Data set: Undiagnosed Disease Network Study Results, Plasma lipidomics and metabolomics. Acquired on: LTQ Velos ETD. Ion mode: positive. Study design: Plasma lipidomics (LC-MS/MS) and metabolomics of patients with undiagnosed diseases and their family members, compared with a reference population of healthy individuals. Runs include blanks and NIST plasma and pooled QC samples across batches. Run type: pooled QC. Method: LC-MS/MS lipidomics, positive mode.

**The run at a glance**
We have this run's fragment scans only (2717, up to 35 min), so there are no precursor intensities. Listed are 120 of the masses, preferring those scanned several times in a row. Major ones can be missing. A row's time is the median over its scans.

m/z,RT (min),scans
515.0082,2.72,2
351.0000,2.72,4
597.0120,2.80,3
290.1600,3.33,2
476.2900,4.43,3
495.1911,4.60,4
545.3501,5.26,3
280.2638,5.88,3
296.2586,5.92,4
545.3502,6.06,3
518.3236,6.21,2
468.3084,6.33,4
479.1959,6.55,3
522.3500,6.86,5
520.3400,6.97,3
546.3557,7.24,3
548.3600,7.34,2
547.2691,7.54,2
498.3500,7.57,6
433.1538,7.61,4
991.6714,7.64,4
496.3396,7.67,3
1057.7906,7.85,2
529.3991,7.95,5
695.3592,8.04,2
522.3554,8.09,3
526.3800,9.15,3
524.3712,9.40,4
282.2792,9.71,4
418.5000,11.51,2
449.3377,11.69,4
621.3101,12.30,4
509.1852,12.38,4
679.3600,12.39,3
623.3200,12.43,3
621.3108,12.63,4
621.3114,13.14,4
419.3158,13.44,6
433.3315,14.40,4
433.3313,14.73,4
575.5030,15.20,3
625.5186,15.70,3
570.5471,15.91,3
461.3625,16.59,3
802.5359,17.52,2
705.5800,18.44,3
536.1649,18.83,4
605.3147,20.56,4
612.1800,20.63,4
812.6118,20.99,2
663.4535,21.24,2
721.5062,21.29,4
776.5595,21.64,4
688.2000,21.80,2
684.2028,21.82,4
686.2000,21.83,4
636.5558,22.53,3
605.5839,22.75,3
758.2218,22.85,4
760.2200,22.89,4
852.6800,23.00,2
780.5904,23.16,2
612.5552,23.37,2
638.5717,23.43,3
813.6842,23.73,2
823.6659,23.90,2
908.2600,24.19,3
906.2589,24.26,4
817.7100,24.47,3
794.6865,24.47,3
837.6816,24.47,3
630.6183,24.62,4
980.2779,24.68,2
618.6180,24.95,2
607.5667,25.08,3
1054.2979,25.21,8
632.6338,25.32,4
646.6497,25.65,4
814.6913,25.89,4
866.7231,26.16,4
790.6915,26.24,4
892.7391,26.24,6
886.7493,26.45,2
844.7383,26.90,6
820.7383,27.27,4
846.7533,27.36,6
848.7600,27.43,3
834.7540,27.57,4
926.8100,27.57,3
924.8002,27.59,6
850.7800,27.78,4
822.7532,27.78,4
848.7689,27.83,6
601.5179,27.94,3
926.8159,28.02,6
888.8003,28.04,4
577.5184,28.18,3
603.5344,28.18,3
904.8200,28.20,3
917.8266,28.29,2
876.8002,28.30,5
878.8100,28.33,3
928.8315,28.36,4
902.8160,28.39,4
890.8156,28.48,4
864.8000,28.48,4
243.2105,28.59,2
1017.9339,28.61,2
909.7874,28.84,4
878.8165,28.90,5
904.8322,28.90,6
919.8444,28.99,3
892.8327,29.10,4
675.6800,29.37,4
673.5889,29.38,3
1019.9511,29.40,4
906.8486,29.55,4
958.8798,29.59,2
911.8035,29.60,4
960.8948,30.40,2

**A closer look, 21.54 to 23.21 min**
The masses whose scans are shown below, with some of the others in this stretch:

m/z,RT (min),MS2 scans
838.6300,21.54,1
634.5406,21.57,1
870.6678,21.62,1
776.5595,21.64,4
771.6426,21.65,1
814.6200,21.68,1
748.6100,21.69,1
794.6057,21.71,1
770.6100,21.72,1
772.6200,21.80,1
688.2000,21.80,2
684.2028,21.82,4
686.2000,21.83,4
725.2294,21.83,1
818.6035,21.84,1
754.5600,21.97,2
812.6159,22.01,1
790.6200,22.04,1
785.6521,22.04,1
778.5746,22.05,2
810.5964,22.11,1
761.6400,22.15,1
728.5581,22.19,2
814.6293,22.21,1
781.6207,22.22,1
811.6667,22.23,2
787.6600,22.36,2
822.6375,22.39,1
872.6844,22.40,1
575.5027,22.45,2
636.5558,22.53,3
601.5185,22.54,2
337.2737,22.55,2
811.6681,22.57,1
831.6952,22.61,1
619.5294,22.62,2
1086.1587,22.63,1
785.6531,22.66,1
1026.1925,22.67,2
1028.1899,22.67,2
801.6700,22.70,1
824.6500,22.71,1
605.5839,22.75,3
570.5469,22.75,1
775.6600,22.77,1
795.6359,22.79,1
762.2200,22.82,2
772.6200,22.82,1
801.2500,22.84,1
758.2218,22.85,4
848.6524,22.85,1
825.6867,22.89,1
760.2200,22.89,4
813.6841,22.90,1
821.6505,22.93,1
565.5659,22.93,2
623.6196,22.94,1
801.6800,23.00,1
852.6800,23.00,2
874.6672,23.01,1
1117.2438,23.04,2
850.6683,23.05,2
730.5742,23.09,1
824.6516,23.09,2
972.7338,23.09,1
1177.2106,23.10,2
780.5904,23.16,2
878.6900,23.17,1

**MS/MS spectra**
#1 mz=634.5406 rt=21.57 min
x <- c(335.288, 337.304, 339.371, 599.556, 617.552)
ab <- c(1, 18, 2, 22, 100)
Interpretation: Tentative composition C39H72NO5+. Some main peaks are unassigned, so the spectrum may be mixed.

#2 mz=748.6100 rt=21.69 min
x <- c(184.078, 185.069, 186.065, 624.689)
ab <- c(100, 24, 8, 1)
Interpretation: Tentative composition C42H85NO7P+. The selected precursor is its M+2 isotope peak.

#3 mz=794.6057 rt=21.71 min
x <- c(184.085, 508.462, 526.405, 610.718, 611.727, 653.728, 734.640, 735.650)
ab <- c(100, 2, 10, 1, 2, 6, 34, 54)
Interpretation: Tentative composition C46H85NO7P+. This scan alone may not settle the call.

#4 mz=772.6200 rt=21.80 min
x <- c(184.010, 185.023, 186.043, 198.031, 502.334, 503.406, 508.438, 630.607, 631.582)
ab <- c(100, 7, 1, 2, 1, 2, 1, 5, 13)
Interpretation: Tentative composition C44H87NO7P+. This scan alone may not settle the call. Some main peaks are unassigned, so the spectrum may be mixed.

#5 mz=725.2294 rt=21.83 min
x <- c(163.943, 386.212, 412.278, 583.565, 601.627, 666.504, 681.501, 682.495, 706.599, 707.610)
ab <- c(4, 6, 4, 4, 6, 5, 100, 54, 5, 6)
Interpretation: Tentative composition C33H41O18+. This scan alone may not settle the call. Some main peaks are unassigned, so the spectrum may be mixed.

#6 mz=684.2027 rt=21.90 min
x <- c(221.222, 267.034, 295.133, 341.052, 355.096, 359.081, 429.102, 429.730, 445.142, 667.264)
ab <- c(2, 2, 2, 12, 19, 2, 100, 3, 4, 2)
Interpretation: Likely siloxane background ion. This scan alone may not settle the call.

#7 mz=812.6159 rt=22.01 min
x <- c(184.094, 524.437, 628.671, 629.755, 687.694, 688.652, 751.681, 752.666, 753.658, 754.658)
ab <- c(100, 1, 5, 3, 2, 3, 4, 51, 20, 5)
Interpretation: Tentative composition C44H88NNaO8P+. This scan alone may not settle the call.
Annotated peaks: m/z 184.094 C7H15NNaO3+; m/z 628.671 C42H87NNa+

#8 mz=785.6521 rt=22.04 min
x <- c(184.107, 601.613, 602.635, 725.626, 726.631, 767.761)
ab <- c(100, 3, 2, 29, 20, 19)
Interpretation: Tentative composition C45H90N2O6P+. This scan alone may not settle the call. Some main peaks are unassigned, so the spectrum may be mixed.

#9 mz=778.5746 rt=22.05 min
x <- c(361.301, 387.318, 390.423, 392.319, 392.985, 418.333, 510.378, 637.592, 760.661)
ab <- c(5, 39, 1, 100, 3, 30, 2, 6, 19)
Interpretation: Tentative composition C45H81NO7P+. This scan alone may not settle the call.
Annotated peaks: m/z 418.333 C26H44NO3+; m/z 637.592 C44H77O2+

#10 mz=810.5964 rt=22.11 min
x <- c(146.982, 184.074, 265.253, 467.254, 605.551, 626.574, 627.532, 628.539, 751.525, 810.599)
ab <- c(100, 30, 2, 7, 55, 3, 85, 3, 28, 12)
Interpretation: Tentative composition C44H86NNaO8P+. This scan alone may not settle the call.
Annotated peaks: m/z 146.982 C2H5NaO4P+; m/z 467.254 C23H41NaO6P+; m/z 605.551 C39H73O4+; m/z 751.525 C41H77NaO8P+ loss of C3H9N; m/z 810.599 precursor

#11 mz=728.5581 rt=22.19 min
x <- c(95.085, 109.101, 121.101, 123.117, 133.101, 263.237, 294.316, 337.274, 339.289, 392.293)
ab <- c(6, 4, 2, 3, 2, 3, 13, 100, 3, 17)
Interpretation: Ion formula C41H79NO7P+; adduct and structure open.
Annotated peaks: m/z 95.085 C7H11+; m/z 294.316 C20H40N+; m/z 337.274 C21H37O3+; m/z 392.293 C20H43NO4P+

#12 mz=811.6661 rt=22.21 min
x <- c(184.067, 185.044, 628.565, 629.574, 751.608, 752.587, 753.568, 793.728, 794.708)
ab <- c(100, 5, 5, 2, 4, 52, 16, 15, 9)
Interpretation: Ion formula C47H92N2O6P+; adduct and structure open. This scan alone may not settle the call.

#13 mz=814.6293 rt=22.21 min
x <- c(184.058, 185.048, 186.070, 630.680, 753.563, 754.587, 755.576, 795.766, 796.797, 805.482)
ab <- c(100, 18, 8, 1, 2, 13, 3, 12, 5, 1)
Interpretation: Tentative composition C46H89NO8P+. This scan alone may not settle the call.

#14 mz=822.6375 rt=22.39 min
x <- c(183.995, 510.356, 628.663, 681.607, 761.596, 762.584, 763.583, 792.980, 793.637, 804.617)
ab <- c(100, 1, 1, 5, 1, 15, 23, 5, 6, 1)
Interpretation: Likely the lipid PC O-40:5 (C48H88NO7P, [M+H]+). This scan alone may not settle the call.

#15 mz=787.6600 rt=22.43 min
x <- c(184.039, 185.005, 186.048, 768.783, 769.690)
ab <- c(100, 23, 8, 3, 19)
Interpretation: Tentatively the lipid SM 40:2;O2 (C45H89N2O6P, [M+H]+). The selected precursor is its M+2 isotope peak.

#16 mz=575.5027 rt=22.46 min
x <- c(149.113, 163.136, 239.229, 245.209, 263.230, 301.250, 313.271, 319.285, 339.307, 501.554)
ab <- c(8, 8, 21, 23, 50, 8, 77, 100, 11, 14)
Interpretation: Ion formula C37H67O4+; adduct and structure open. This scan alone may not settle the call.

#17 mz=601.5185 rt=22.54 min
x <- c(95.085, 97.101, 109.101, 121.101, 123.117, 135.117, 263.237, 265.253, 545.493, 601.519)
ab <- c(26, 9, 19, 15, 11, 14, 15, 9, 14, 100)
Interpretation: Tentative composition C39H69O4+.
Annotated peaks: m/z 95.085 C7H11+; m/z 97.101 C7H13+; m/z 109.101 C8H13+; m/z 121.101 C9H13+; m/z 123.117 C9H15+; m/z 135.117 C10H15+; m/z 263.237 C18H31O+; m/z 265.253 C18H33O+; m/z 545.493 C36H65O3+ loss of C3H4O; m/z 601.519 precursor

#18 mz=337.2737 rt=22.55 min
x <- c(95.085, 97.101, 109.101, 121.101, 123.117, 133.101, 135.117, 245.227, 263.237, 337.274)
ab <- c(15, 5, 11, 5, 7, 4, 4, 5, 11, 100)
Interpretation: Ion formula C21H37O3+; adduct and structure open.
Annotated peaks: m/z 95.085 C7H11+; m/z 97.101 C7H13+; m/z 109.101 C8H13+; m/z 121.101 C9H13+; m/z 123.117 C9H15+; m/z 133.101 C10H13+; m/z 135.117 C10H15+; m/z 245.227 C18H29+ loss of C3H8O3; m/z 263.237 C18H31O+ loss of C3H6O2; m/z 337.274 precursor

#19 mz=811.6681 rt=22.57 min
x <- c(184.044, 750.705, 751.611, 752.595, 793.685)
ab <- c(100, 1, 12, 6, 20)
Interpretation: Tentatively the lipid SM 42:3;O2 (C47H91N2O6P, [M+H]+).
Annotated peaks: m/z 751.611 C44H84N2O5P+ loss of C3H8O; m/z 752.595 C44H83NO6P+ loss of C3H9N

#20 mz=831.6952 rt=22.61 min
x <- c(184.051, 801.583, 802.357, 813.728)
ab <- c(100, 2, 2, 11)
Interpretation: Tentative composition C47H96N2O7P+. This scan alone may not settle the call.

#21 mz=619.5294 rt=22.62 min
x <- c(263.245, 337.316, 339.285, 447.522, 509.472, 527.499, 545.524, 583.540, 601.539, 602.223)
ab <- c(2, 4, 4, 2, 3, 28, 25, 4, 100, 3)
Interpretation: Tentative composition C39H71O5+. This scan alone may not settle the call. Some main peaks are unassigned, so the spectrum may be mixed.

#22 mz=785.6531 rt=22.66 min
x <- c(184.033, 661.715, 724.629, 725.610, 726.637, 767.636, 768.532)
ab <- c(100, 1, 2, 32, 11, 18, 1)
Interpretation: Tentative composition C45H90N2O6P+. This scan alone may not settle the call.

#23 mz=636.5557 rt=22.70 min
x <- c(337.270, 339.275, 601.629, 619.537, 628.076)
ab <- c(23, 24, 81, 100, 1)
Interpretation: Tentative composition C39H74NO5+.

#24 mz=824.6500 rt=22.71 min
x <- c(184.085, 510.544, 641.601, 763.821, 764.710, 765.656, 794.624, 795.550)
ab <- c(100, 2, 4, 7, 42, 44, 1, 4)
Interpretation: Tentative composition C48H91NO7P+. This scan alone may not settle the call.

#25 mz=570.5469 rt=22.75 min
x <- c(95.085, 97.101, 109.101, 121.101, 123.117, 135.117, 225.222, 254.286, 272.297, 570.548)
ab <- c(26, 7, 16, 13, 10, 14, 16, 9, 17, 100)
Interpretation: Small ions: 135.117 C10H15+, 123.117 C9H15+, 121.101 C9H13+, 109.101 C8H13+, 97.101 C7H13+, 95.085 C7H11+.

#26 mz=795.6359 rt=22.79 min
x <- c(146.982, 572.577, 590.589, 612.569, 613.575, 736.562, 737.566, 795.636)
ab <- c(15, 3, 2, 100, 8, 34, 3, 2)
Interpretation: Ion C44H89N2NaO6P+, likely [M+Na]+ of C44H89N2O6P; structure open.
Annotated peaks: m/z 146.982 C2H5NaO4P+; m/z 736.562 C41H80NNaO6P+ loss of C3H9N; m/z 795.636 precursor

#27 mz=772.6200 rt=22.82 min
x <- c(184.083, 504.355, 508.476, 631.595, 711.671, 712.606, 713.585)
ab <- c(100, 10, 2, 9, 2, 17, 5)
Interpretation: Tentative composition C44H87NO7P+. This scan alone may not settle the call.

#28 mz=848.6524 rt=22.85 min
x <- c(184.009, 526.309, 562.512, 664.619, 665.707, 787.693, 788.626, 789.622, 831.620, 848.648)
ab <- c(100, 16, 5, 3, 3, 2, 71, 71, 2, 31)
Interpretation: Ion formula C50H91NO7P+; adduct and structure open. This scan alone may not settle the call.

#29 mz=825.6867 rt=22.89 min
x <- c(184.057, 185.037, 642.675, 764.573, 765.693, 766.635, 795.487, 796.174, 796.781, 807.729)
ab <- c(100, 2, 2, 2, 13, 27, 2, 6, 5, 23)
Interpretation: Tentative composition C48H94N2O6P+. This scan alone may not settle the call. Some main peaks are unassigned, so the spectrum may be mixed.

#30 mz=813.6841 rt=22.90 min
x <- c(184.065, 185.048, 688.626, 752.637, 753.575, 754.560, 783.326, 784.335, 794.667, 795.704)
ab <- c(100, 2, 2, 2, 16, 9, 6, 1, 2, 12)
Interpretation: Ion C47H94N2O6P+, likely [M+H]+ of C47H93N2O6P; structure open. This scan alone may not settle the call.

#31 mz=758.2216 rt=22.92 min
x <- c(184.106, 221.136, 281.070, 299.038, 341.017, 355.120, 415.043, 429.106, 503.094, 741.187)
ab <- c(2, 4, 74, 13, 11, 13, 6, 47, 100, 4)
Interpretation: Likely siloxane background ion. This scan alone may not settle the call.

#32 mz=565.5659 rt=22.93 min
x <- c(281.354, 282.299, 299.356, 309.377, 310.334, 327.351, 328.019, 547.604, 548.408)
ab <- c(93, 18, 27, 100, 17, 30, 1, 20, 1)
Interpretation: Ion formula C36H73N2O2+; adduct and structure open. This scan alone may not settle the call. Some main peaks are unassigned, so the spectrum may be mixed.

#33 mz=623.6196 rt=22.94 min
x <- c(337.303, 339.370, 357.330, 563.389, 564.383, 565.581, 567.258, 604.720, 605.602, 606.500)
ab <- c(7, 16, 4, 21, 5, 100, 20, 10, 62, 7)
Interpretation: Likely inorganic or metal-containing ion. This scan alone may not settle the call.

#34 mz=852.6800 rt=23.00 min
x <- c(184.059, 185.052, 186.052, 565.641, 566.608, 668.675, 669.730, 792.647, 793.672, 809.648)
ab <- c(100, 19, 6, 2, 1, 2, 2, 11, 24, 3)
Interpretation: Tentative composition C50H95NO7P+. This scan alone may not settle the call.

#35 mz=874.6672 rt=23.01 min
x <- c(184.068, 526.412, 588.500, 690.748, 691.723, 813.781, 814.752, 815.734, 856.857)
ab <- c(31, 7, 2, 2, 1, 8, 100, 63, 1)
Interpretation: Tentative composition C52H93NO7P+. This scan alone may not settle the call. Some main peaks are unassigned, so the spectrum may be mixed.

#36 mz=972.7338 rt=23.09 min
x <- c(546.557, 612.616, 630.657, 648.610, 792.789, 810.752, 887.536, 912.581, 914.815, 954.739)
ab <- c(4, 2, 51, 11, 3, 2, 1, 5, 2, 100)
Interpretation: Ion formula C54H102NO13+; adduct and structure open. This scan alone may not settle the call. Some main peaks are unassigned, so the spectrum may be mixed.

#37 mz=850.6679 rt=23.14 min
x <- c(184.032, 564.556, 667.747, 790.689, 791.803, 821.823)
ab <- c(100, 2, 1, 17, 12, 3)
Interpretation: Tentative composition C50H93NO7P+.

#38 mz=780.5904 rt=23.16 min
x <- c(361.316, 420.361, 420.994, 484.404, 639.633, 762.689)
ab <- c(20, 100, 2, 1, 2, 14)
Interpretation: Tentative composition C45H83NO7P+. Class: Glycerophospholipids. This scan alone may not settle the call.
Annotated peaks: m/z 420.361 C23H51NO3P+

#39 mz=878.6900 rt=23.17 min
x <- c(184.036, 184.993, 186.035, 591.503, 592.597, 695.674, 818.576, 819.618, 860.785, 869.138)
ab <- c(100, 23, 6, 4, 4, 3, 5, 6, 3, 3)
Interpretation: Tentatively the lipid PC O-44:6 (C52H94NO7P, [M+H]+). The selected precursor is its M+2 isotope peak.

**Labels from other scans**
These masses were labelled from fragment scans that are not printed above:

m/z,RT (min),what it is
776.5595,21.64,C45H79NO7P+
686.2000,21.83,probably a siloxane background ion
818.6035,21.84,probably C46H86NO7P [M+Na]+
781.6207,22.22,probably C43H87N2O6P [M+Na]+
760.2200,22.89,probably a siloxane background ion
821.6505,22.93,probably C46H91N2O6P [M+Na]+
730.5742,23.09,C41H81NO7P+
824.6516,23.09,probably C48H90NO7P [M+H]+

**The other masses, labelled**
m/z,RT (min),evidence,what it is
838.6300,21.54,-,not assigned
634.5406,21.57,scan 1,tentatively C39H72NO5+ (the spectrum may be mixed)
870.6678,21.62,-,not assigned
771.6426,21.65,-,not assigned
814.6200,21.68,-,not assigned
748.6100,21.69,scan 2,perhaps an isotope peak of C42H85NO7P+
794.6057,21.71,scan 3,tentatively C46H85NO7P+
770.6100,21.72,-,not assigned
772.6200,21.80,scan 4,tentatively C44H87NO7P+ (the spectrum may be mixed)
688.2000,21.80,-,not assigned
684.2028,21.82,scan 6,probably a siloxane background ion
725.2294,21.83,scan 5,tentatively C33H41O18+ (the spectrum may be mixed)
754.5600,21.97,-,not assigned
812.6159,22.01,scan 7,tentatively C44H88NNaO8P+
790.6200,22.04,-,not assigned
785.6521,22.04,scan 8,tentatively C45H90N2O6P+ (the spectrum may be mixed)
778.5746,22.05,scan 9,tentatively C45H81NO7P+
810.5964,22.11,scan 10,tentatively C44H86NNaO8P+
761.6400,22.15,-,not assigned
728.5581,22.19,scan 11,C41H79NO7P+
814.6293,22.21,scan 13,tentatively C46H89NO8P+
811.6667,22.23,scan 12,probably C47H92N2O6P+
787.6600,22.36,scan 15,perhaps an isotope peak of C45H90N2O6P+
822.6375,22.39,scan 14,"likely PC O-40:5, C48H88NO7P [M+H]+"
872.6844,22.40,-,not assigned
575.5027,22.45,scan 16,probably C37H67O4+
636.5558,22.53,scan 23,tentatively C39H74NO5+
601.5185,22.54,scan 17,tentatively C39H69O4+
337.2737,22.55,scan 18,C21H37O3+
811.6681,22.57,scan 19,"tentatively SM 42:3;O2, C47H91N2O6P [M+H]+"
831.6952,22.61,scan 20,tentatively C47H96N2O7P+
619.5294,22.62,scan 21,tentatively C39H71O5+ (the spectrum may be mixed)
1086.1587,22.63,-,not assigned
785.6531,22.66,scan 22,tentatively C45H90N2O6P+
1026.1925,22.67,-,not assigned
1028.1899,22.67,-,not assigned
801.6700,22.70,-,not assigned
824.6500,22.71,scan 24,tentatively C48H91NO7P+
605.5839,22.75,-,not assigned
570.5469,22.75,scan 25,not assigned
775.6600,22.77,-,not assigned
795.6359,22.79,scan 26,probably C44H89N2O6P [M+Na]+
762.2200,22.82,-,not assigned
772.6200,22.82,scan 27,tentatively C44H87NO7P+
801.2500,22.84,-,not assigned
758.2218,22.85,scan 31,probably a siloxane background ion
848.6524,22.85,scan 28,probably C50H91NO7P+
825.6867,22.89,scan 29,tentatively C48H94N2O6P+ (the spectrum may be mixed)
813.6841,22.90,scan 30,probably C47H93N2O6P [M+H]+
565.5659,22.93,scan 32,probably C36H73N2O2+ (the spectrum may be mixed)
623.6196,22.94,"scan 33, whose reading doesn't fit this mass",not assigned
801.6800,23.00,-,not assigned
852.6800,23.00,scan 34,tentatively C50H95NO7P+
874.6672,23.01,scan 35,tentatively C52H93NO7P+ (the spectrum may be mixed)
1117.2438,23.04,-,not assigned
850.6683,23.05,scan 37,tentatively C50H93NO7P+
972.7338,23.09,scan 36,probably C54H102NO13+ (the spectrum may be mixed)
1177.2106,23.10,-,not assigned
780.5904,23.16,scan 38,tentatively C45H83NO7P+
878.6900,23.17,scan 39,perhaps an isotope peak of C52H95NO7P+